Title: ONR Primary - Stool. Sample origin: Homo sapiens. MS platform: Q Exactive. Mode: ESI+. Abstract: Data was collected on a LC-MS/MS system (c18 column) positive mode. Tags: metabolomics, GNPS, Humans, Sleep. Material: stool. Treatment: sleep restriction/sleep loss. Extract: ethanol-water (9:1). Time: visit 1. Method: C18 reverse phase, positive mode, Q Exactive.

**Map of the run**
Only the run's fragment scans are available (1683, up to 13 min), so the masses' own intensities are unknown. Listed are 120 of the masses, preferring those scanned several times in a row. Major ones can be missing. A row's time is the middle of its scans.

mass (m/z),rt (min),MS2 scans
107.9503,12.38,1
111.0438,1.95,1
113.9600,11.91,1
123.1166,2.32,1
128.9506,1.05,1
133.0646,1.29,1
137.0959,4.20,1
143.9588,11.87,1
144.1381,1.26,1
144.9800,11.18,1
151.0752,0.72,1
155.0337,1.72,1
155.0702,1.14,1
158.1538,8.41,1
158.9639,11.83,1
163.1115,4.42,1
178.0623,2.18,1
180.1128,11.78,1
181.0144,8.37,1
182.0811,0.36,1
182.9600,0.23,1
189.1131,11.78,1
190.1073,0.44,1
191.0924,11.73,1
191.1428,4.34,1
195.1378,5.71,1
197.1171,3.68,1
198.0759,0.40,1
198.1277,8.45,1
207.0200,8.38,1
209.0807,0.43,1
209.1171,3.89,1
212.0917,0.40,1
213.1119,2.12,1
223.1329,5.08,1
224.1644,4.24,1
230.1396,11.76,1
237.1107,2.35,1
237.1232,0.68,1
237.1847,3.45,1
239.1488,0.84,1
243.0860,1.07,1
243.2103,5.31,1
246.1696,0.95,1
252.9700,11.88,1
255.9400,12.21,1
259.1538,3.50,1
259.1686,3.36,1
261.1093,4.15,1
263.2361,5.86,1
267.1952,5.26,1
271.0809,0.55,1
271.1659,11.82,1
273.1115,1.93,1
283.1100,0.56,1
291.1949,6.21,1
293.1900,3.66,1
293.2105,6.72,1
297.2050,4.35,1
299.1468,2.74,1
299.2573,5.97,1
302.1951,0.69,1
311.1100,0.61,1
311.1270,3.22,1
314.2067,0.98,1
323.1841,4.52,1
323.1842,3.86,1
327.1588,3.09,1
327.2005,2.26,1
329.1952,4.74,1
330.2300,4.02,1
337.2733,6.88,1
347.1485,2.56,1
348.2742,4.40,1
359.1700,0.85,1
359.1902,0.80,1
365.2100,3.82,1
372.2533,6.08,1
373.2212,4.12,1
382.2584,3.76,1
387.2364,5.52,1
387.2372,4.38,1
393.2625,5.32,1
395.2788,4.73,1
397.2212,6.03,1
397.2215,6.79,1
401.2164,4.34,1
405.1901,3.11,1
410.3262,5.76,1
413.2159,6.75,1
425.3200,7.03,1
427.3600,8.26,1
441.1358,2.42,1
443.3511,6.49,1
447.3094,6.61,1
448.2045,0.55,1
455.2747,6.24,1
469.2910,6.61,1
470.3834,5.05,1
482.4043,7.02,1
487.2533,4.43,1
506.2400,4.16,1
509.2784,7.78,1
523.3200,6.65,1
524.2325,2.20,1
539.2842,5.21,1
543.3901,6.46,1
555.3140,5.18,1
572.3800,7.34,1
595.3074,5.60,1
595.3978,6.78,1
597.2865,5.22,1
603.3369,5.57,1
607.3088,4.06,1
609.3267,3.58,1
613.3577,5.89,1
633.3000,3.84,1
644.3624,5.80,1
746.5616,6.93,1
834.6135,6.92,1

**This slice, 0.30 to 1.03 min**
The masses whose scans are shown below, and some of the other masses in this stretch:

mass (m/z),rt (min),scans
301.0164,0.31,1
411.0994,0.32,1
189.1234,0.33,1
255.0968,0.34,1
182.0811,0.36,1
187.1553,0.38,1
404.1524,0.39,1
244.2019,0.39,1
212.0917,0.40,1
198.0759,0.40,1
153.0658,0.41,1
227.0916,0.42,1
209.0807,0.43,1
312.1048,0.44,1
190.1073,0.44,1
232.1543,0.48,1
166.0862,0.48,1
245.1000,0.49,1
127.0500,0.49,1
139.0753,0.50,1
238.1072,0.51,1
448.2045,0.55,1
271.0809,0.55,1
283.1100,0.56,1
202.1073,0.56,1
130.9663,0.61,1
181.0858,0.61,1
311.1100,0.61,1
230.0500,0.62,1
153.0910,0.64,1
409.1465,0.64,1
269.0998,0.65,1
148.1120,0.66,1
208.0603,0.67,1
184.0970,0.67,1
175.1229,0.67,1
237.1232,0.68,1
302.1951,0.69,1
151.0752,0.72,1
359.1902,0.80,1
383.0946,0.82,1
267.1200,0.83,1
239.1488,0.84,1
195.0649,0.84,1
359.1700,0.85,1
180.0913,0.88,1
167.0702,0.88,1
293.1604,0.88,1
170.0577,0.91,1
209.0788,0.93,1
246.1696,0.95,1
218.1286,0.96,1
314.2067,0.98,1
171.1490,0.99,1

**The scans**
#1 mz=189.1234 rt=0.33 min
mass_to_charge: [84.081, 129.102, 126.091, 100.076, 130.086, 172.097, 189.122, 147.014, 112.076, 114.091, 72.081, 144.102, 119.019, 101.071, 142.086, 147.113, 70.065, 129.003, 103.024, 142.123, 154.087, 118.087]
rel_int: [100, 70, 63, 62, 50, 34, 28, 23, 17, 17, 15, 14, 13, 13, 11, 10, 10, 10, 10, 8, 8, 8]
[M+H]+ of C8H16N2O3, probably N-alpha-acetyllysine, CC(=O)NC(CCCCN)C(=O)O. Confidence 0.78.
Peak assignments: 189.122 = C8H17N2O3+ precursor | 172.097 = C8H14NO3+ (loss of NH3) | 154.087 = C8H12NO2+ (loss of H2O + NH3) | 147.113 = C6H15N2O2+ (loss of C2H2O) | 144.102 = C7H14NO2+ (loss of CH3NO) | 142.086 = C7H12NO2+ (loss of CH5NO) | 130.086 = C6H12NO2+ (piece *C(CCCCN)C(=O)O) | 129.102 = C6H13N2O+ (loss of C2H4O2) | 126.091 = C7H12NO+ (loss of CH5NO2) | 118.087 = C5H12NO2+ (loss of C3H5NO) | 114.091 = C6H12NO+ (loss of C2H5NO2) | 112.076 = C6H10NO+ (loss of C2H7NO2) | 101.071 = C4H9N2O+ (loss of C4H8O2) | 100.076 = C5H10NO+ (loss of C3H7NO2) | 84.081 = C5H10N+ | 72.081 = C4H10N+ (piece *CCCCN) | 70.065 = C4H8N+
Structure candidates for C8H16N2O3 [M+H]+, most likely first: N-alpha-acetyllysine, CC(=O)NC(CCCCN)C(=O)O, p=78% | not listed, p=22%

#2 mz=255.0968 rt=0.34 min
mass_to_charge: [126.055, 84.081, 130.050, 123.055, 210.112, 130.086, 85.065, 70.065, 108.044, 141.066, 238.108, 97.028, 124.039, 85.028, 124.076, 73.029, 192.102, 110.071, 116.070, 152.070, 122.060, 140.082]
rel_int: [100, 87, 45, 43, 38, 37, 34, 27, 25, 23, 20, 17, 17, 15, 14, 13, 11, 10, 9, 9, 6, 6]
Ion formula probably C11H15N2O5+. Confidence 0.83.
Peak assignments: 152.070 = C8H10NO2+ | 141.066 = C6H9N2O2+ | 130.086 = C6H12NO2+ | 130.050 = C5H8NO3+ | 126.055 = C6H8NO2+ | 124.076 = C7H10NO+ | 124.039 = C6H6NO2+ | 123.055 = C6H7N2O+ | 122.060 = C7H8NO+ | 116.070 = C5H10NO2+ | 108.044 = C6H6NO+ | 97.028 = C5H5O2+ | 85.065 = C5H9O+ | 85.028 = C4H5O2+ | 84.081 = C5H10N+ | 73.029 = C3H5O2+ | 70.065 = C4H8N+

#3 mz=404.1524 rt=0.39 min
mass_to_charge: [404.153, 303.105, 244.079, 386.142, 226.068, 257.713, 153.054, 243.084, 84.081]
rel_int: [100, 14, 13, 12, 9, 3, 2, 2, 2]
C15H27NNaO10+; most likely C15H27NO10 as [M+Na]+. No structure assigned. Confidence 0.79. Likely class: Organooxygen compounds.
Peak assignments: 404.153 = C15H27NNaO10+ precursor | 386.142 = C15H25NNaO9+ (loss of H2O) | 303.105 = C11H20NaO8+ | 244.079 = C8H15NNaO6+ | 243.084 = C9H16NaO6+ | 226.068 = C8H13NNaO5+ | 153.054 = C8H9O3+ | 84.081 = C5H10N+
Structure candidates for C15H27NO10 [M+Na]+, most likely first: CCC1OC(OC2C(CO)OC(O)C(NC(C)=O)C2O)C(O)C(O)C1O, p=17% | CC(=O)NC1C(O)OC(CO)C(OC2OC(CO)C(O)C(O)C2C)C1O (in silico), p=4% | CC(=O)NC1C(O)OC(CO)C(OC2CC(CO)C(O)C(O)C2O)C1O (in silico), p=3% | not listed, p=76%

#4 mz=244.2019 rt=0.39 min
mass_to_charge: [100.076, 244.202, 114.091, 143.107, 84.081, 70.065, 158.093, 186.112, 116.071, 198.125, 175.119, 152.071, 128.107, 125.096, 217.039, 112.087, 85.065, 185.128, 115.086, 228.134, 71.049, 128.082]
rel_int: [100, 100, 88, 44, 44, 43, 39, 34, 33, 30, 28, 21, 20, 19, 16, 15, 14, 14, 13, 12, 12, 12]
Ion formula probably C12H26N3O2+. This scan alone may not settle the call. Confidence 0.88.
Peak assignments: 244.202 = C12H26N3O2+ precursor | 185.128 = C9H17N2O2+ (loss of C3H9N) | 158.093 = C6H12N3O2+ (loss of C6H14) | 143.107 = C8H15O2+ | 128.107 = C7H14NO+ | 128.082 = C5H10N3O+ | 125.096 = C8H13O+ | 116.071 = C5H10NO2+ | 115.086 = C5H11N2O+ | 114.091 = C6H12NO+ | 112.087 = C5H10N3+ | 100.076 = C5H10NO+ | 85.065 = C5H9O+ | 84.081 = C5H10N+ | 71.049 = C4H7O+ | 70.065 = C4H8N+

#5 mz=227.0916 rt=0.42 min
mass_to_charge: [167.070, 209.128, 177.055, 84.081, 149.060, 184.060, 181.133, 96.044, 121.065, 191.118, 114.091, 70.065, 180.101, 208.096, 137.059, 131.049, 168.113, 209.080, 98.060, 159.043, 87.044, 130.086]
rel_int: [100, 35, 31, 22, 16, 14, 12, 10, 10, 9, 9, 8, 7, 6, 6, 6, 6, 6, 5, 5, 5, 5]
Precursor loses C2H4O2 to 167.070. Low-mass fragments fit 121.065 C8H9O+, 98.060 C5H8NO+, 96.044 C5H6NO+, 84.081 C5H10N+, 70.065 C4H8N+. Possible markers: 84.081 (lysine or pipecolate immonium). No confident formula. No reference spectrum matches.

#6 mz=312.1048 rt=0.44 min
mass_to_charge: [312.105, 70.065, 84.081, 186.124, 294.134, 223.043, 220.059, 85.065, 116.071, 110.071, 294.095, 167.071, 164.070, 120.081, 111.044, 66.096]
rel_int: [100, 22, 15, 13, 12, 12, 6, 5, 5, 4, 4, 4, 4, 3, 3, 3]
Precursor loses H2O to 294.095. Low-mass fragments fit 167.071 C9H11O3+, 120.081 C8H10N+, 116.071 C5H10NO2+, 111.044 C6H7O2+, 110.071 C5H8N3+, 85.065 C5H9O+, 84.081 C5H10N+, 70.065 C4H8N+. Possible markers: 110.071 (histidine immonium), 84.081 (lysine or pipecolate immonium), 70.065 (proline immonium). No confident formula. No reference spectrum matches.

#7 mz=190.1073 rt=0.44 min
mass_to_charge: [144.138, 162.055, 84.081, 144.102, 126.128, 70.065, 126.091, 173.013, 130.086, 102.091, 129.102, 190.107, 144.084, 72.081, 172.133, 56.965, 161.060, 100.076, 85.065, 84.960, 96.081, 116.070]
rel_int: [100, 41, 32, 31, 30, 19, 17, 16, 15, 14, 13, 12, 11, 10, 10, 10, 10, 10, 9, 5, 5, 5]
Composition C8H16NO4+; not identified further.

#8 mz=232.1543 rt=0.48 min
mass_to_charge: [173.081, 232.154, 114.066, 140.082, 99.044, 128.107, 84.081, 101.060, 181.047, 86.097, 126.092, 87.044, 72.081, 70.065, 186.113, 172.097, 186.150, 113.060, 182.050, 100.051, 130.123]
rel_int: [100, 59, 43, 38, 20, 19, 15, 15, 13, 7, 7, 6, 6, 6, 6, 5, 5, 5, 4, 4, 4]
Ion formula probably C11H22NO4+. Confidence 0.87.
Peak assignments: 232.154 = C11H22NO4+ precursor | 186.113 = C9H16NO3+ (loss of C2H6O) | 173.081 = C8H13O4+ (loss of C3H9N) | 172.097 = C8H14NO3+ (loss of C3H8O) | 130.123 = C7H16NO+ | 128.107 = C7H14NO+ | 126.092 = C7H12NO+ | 113.060 = C6H9O2+ | 101.060 = C5H9O2+ | 99.044 = C5H7O2+ | 87.044 = C4H7O2+ | 86.097 = C5H12N+ | 84.081 = C5H10N+ | 72.081 = C4H10N+ | 70.065 = C4H8N+

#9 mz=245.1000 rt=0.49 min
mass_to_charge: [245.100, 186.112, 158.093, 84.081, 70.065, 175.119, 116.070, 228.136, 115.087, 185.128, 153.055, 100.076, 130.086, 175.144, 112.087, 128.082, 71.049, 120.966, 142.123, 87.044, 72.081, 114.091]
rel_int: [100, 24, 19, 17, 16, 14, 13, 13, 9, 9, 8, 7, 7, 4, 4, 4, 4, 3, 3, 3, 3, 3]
Low-mass fragments fit 128.082 C5H10N3O+, 116.070 C5H10NO2+, 115.087 C5H11N2O+, 114.091 C6H12NO+, 112.087 C5H10N3+, 100.076 C5H10NO+, 87.044 C4H7O2+, 84.081 C5H10N+, 72.081 C4H10N+, 71.049 C4H7O+, 70.065 C4H8N+. Possible markers: 84.081 (lysine or pipecolate immonium), 70.065 (proline immonium). No confident formula. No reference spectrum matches.

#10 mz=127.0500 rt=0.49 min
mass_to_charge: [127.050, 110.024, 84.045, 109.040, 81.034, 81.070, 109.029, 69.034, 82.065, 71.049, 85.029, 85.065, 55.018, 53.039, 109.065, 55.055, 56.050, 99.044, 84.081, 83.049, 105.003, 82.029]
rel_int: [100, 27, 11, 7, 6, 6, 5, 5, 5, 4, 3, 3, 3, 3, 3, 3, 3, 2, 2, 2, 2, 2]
[M+H]+ of C5H6N2O2, probably Thymine, Cc1cnc(O)nc1O. Confidence 0.85. Likely class: Diazines.
Peak assignments: 127.050 = C5H7N2O2+ precursor | 110.024 = C5H4NO2+ (loss of NH3) | 109.040 = C5H5N2O+ (loss of H2O) | 85.029 = C4H5O2+ (loss of CH2N2) | 84.045 = C4H6NO+ (loss of HNCO) | 82.029 = C4H4NO+ (loss of CH3NO) | 71.049 = C4H7O+ (loss of CN2O) | 69.034 = C4H5O+ (loss of CH2N2O) | 56.050 = C3H6N+ (loss of C2HNO2) | 55.055 = C4H7+ (loss of CN2O2) | 55.018 = C3H3O+ (loss of C2H4N2O) | 53.039 = C4H5+ (loss of CH2N2O2)
Structure candidates for C5H6N2O2 [M+H]+, most likely first: Thymine, Cc1cnc(O)nc1O, p=85% | not listed, p=15%

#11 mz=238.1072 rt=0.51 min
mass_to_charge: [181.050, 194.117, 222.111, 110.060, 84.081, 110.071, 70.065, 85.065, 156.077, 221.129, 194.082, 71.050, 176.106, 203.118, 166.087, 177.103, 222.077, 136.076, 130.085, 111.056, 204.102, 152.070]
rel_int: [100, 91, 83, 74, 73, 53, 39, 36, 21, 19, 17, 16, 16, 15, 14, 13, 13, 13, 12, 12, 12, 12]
C12H16NO4+; most likely C12H15NO4 as [M+H]+. No structure assigned. Confidence 0.74.
Peak assignments: 222.077 = C11H12NO4+ (loss of CH4) | 194.117 = C11H16NO2+ (loss of CO2) | 194.082 = C10H12NO3+ (loss of C2H4O) | 181.050 = C9H9O4+ (loss of C3H7N) | 176.106 = C11H14NO+ (loss of CH2O3) | 166.087 = C9H12NO2+ (loss of C3H4O2) | 152.070 = C8H10NO2+ (loss of C4H6O2) | 136.076 = C8H10NO+ | 130.085 = C6H12NO2+ | 110.060 = C6H8NO+ | 85.065 = C5H9O+ | 84.081 = C5H10N+ | 71.050 = C4H7O+ | 70.065 = C4H8N+

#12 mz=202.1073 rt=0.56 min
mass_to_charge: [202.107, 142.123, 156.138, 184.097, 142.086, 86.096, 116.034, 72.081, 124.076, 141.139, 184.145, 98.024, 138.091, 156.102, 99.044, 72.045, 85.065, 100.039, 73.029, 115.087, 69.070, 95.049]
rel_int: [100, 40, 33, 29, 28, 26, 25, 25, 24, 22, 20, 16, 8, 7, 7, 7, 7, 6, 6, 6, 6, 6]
[M+H-H2O]+ of C9H17NO5, probably pantothenic acid, CC(C)(CO)C(O)C(=O)NCCC(=O)O. Confidence 0.79. Likely class: Organooxygen compounds.
Peak assignments: 202.107 = C9H16NO4+ precursor | 184.097 = C9H14NO3+ (loss of H2O) | 156.102 = C8H14NO2+ (loss of CH2O2) | 142.086 = C7H12NO2+ (loss of C2H4O2) | 138.091 = C8H12NO+ (loss of CH2O2 + H2O) | 124.076 = C7H10NO+ (loss of C2H6O3) | 116.034 = C4H6NO3+ (piece *C(=O)NCCC(=O)O) | 100.039 = C4H6NO2+ | 99.044 = C5H7O2+ | 98.024 = C4H4NO2+ | 95.049 = C6H7O+ | 86.096 = C5H12N+ | 85.065 = C5H9O+ | 73.029 = C3H5O2+ | 72.081 = C4H10N+ | 72.045 = C3H6NO+ | 69.070 = C5H9+
Structure candidates for C9H17NO5 [M+H-H2O]+, most likely first: pantothenic acid, CC(C)(CO)C(O)C(=O)NCCC(=O)O, p=79% | not listed, p=21%

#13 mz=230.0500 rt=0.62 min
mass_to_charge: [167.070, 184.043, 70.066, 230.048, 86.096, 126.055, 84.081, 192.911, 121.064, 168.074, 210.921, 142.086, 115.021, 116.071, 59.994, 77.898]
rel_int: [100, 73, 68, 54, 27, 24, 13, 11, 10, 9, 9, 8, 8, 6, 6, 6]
Low-mass fragments fit 142.086 C7H12NO2+, 126.055 C6H8NO2+, 84.081 C5H10N+, 70.066 C4H8N+. Possible markers: 70.066 (proline immonium). No confident formula. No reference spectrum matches.

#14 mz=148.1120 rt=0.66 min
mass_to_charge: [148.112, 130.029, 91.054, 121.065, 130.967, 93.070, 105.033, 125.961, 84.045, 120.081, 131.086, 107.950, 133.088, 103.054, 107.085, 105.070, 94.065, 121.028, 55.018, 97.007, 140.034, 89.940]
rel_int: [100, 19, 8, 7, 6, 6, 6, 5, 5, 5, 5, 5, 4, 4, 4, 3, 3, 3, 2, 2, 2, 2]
Ion formula probably C10H14N+. Possibly formed in the source.

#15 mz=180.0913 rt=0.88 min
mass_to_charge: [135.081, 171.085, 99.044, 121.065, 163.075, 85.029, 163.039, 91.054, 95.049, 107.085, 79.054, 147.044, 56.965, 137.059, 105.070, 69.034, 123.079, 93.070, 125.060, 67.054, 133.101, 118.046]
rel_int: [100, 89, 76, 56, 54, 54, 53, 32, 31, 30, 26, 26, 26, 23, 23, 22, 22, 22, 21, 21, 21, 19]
Low-mass fragments fit 135.081 C9H11O+, 125.060 C7H9O2+, 121.065 C8H9O+, 105.070 C8H9+. No confident formula. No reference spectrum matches.

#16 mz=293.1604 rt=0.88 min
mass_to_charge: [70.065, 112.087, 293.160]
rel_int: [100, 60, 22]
Formula candidates: C14H21N4O3+, score 0.67. Top candidate: [M+H]+ of C14H20N4O3. Under C14H21N4O3+: fragments: 112.087 C5H10N3+, 70.065 C4H8N+. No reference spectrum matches.

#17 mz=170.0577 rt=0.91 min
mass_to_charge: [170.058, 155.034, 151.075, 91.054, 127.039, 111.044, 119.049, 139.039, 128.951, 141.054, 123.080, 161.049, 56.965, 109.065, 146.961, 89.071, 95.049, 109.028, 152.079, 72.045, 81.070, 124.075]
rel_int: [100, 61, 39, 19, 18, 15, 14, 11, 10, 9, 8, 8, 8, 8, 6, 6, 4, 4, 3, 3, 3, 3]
Low-mass fragments fit 155.034 C7H7O4+, 141.054 C7H9O3+, 139.039 C7H7O3+, 127.039 C6H7O3+, 111.044 C6H7O2+, 109.065 C7H9O+, 109.028 C6H5O2+, 95.049 C6H7O+, 91.054 C7H7+, 89.071 C3H9N2O+, 72.045 C3H6NO+. Possible markers: 91.054 (benzyl or tropylium). No confident formula. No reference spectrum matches.

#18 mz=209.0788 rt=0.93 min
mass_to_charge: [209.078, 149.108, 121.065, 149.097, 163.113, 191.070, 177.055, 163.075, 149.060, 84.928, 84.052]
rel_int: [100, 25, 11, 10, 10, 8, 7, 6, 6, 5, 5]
Precursor loses CH2O2 to 163.075. Low-mass fragments fit 121.065 C8H9O+. No confident formula. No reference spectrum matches.

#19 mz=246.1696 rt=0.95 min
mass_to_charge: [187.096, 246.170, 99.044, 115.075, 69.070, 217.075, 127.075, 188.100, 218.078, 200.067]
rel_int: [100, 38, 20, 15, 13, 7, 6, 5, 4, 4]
C12H24NO4+; most likely C12H24NO4 as [M]+. No structure assigned. Confidence 0.89. Likely class: Organonitrogen compounds.
Peak assignments: 246.170 = C12H24NO4+ precursor | 187.096 = C9H15O4+ (loss of C3H9N) | 127.075 = C7H11O2+ | 115.075 = C6H11O2+ | 99.044 = C5H7O2+ | 69.070 = C5H9+

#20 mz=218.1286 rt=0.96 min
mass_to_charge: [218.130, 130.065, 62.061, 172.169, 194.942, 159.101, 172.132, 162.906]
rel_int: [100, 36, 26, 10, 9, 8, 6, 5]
Low-mass fragments fit 130.065 C9H8N+, 62.061 C2H8NO+. Possible markers: 130.065 (indole methylene). Formula candidates: C12H16N3O+, score 0.25. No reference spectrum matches.

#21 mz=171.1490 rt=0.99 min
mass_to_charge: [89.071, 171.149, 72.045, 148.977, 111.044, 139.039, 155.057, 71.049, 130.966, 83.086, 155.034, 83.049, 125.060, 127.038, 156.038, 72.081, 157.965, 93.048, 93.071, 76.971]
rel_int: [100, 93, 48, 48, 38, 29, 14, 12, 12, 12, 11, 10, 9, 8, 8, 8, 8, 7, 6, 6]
Tentatively 3-Cyclohexyl-1,1-dimethylurea, CN(C)C(=O)NC1CCCCC1 (C9H18N2O, [M+H]+). Confidence 0.58.
Peak assignments: 171.149 = C9H19N2O+ precursor | 89.071 = C3H9N2O+ (loss of C6H10) | 83.086 = C6H11+ (loss of C3H8N2O) | 83.049 = C5H7O+ (loss of C4H12N2) | 72.081 = C4H10N+ (loss of C5H9NO) | 72.045 = C3H6NO+ (loss of C6H13N) | 71.049 = C4H7O+
Structure candidates for C9H18N2O [M+H]+, most likely first: 3-Cyclohexyl-1,1-dimethylurea, CN(C)C(=O)NC1CCCCC1, p=58% | N,N,4,4,6-pentamethyl-5,6-dihydro-1,3-oxazin-2-amine, CC1CC(C)(C)N=C(N(C)C)O1, p=3% | not listed, p=39%

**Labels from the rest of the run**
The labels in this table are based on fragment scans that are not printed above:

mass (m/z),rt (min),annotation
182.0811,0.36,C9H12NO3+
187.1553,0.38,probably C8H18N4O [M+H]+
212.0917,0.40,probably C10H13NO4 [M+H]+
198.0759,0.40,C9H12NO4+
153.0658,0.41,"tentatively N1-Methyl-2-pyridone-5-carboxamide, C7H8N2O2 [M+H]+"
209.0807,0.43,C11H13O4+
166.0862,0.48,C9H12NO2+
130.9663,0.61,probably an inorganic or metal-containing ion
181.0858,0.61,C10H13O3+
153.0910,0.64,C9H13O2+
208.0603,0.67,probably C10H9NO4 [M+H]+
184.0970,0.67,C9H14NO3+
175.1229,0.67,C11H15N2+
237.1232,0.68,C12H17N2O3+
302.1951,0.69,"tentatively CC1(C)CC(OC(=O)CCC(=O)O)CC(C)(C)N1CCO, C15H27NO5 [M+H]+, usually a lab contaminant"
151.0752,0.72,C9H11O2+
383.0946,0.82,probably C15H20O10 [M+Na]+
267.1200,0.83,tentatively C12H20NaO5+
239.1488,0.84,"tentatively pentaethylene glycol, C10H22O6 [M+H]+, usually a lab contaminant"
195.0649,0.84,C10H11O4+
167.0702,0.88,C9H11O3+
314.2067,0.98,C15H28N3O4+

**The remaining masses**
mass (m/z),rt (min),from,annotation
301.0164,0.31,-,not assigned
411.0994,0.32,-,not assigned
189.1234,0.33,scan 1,"likely N-alpha-acetyllysine, C8H16N2O3 [M+H]+"
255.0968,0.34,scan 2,tentatively C11H15N2O5+
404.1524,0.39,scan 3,probably C15H27NO10 [M+Na]+
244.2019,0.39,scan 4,tentatively C12H26N3O2+
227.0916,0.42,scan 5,not assigned
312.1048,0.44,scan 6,not assigned
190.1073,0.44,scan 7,probably C8H16NO4+
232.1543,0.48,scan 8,tentatively C11H22NO4+
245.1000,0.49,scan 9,not assigned
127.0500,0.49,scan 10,"likely Thymine, C5H6N2O2 [M+H]+"
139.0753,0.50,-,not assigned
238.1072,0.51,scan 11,probably C12H15NO4 [M+H]+
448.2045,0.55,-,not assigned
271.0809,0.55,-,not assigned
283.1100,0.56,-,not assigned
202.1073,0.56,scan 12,"likely pantothenic acid, C9H17NO5 [M+H-H2O]+"
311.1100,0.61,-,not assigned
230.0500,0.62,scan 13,not assigned
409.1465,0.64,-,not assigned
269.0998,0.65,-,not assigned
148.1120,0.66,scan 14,tentatively C10H14N+
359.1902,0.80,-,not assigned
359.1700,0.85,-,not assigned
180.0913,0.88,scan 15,not assigned
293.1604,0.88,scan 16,not assigned
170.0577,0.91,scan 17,not assigned
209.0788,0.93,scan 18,not assigned
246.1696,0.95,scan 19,probably C12H24NO4 [M]+
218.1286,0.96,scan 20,not assigned
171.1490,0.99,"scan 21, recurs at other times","tentatively 3-Cyclohexyl-1,1-dimethylurea, C9H18N2O [M+H]+ (perhaps background, or a peak's tail)"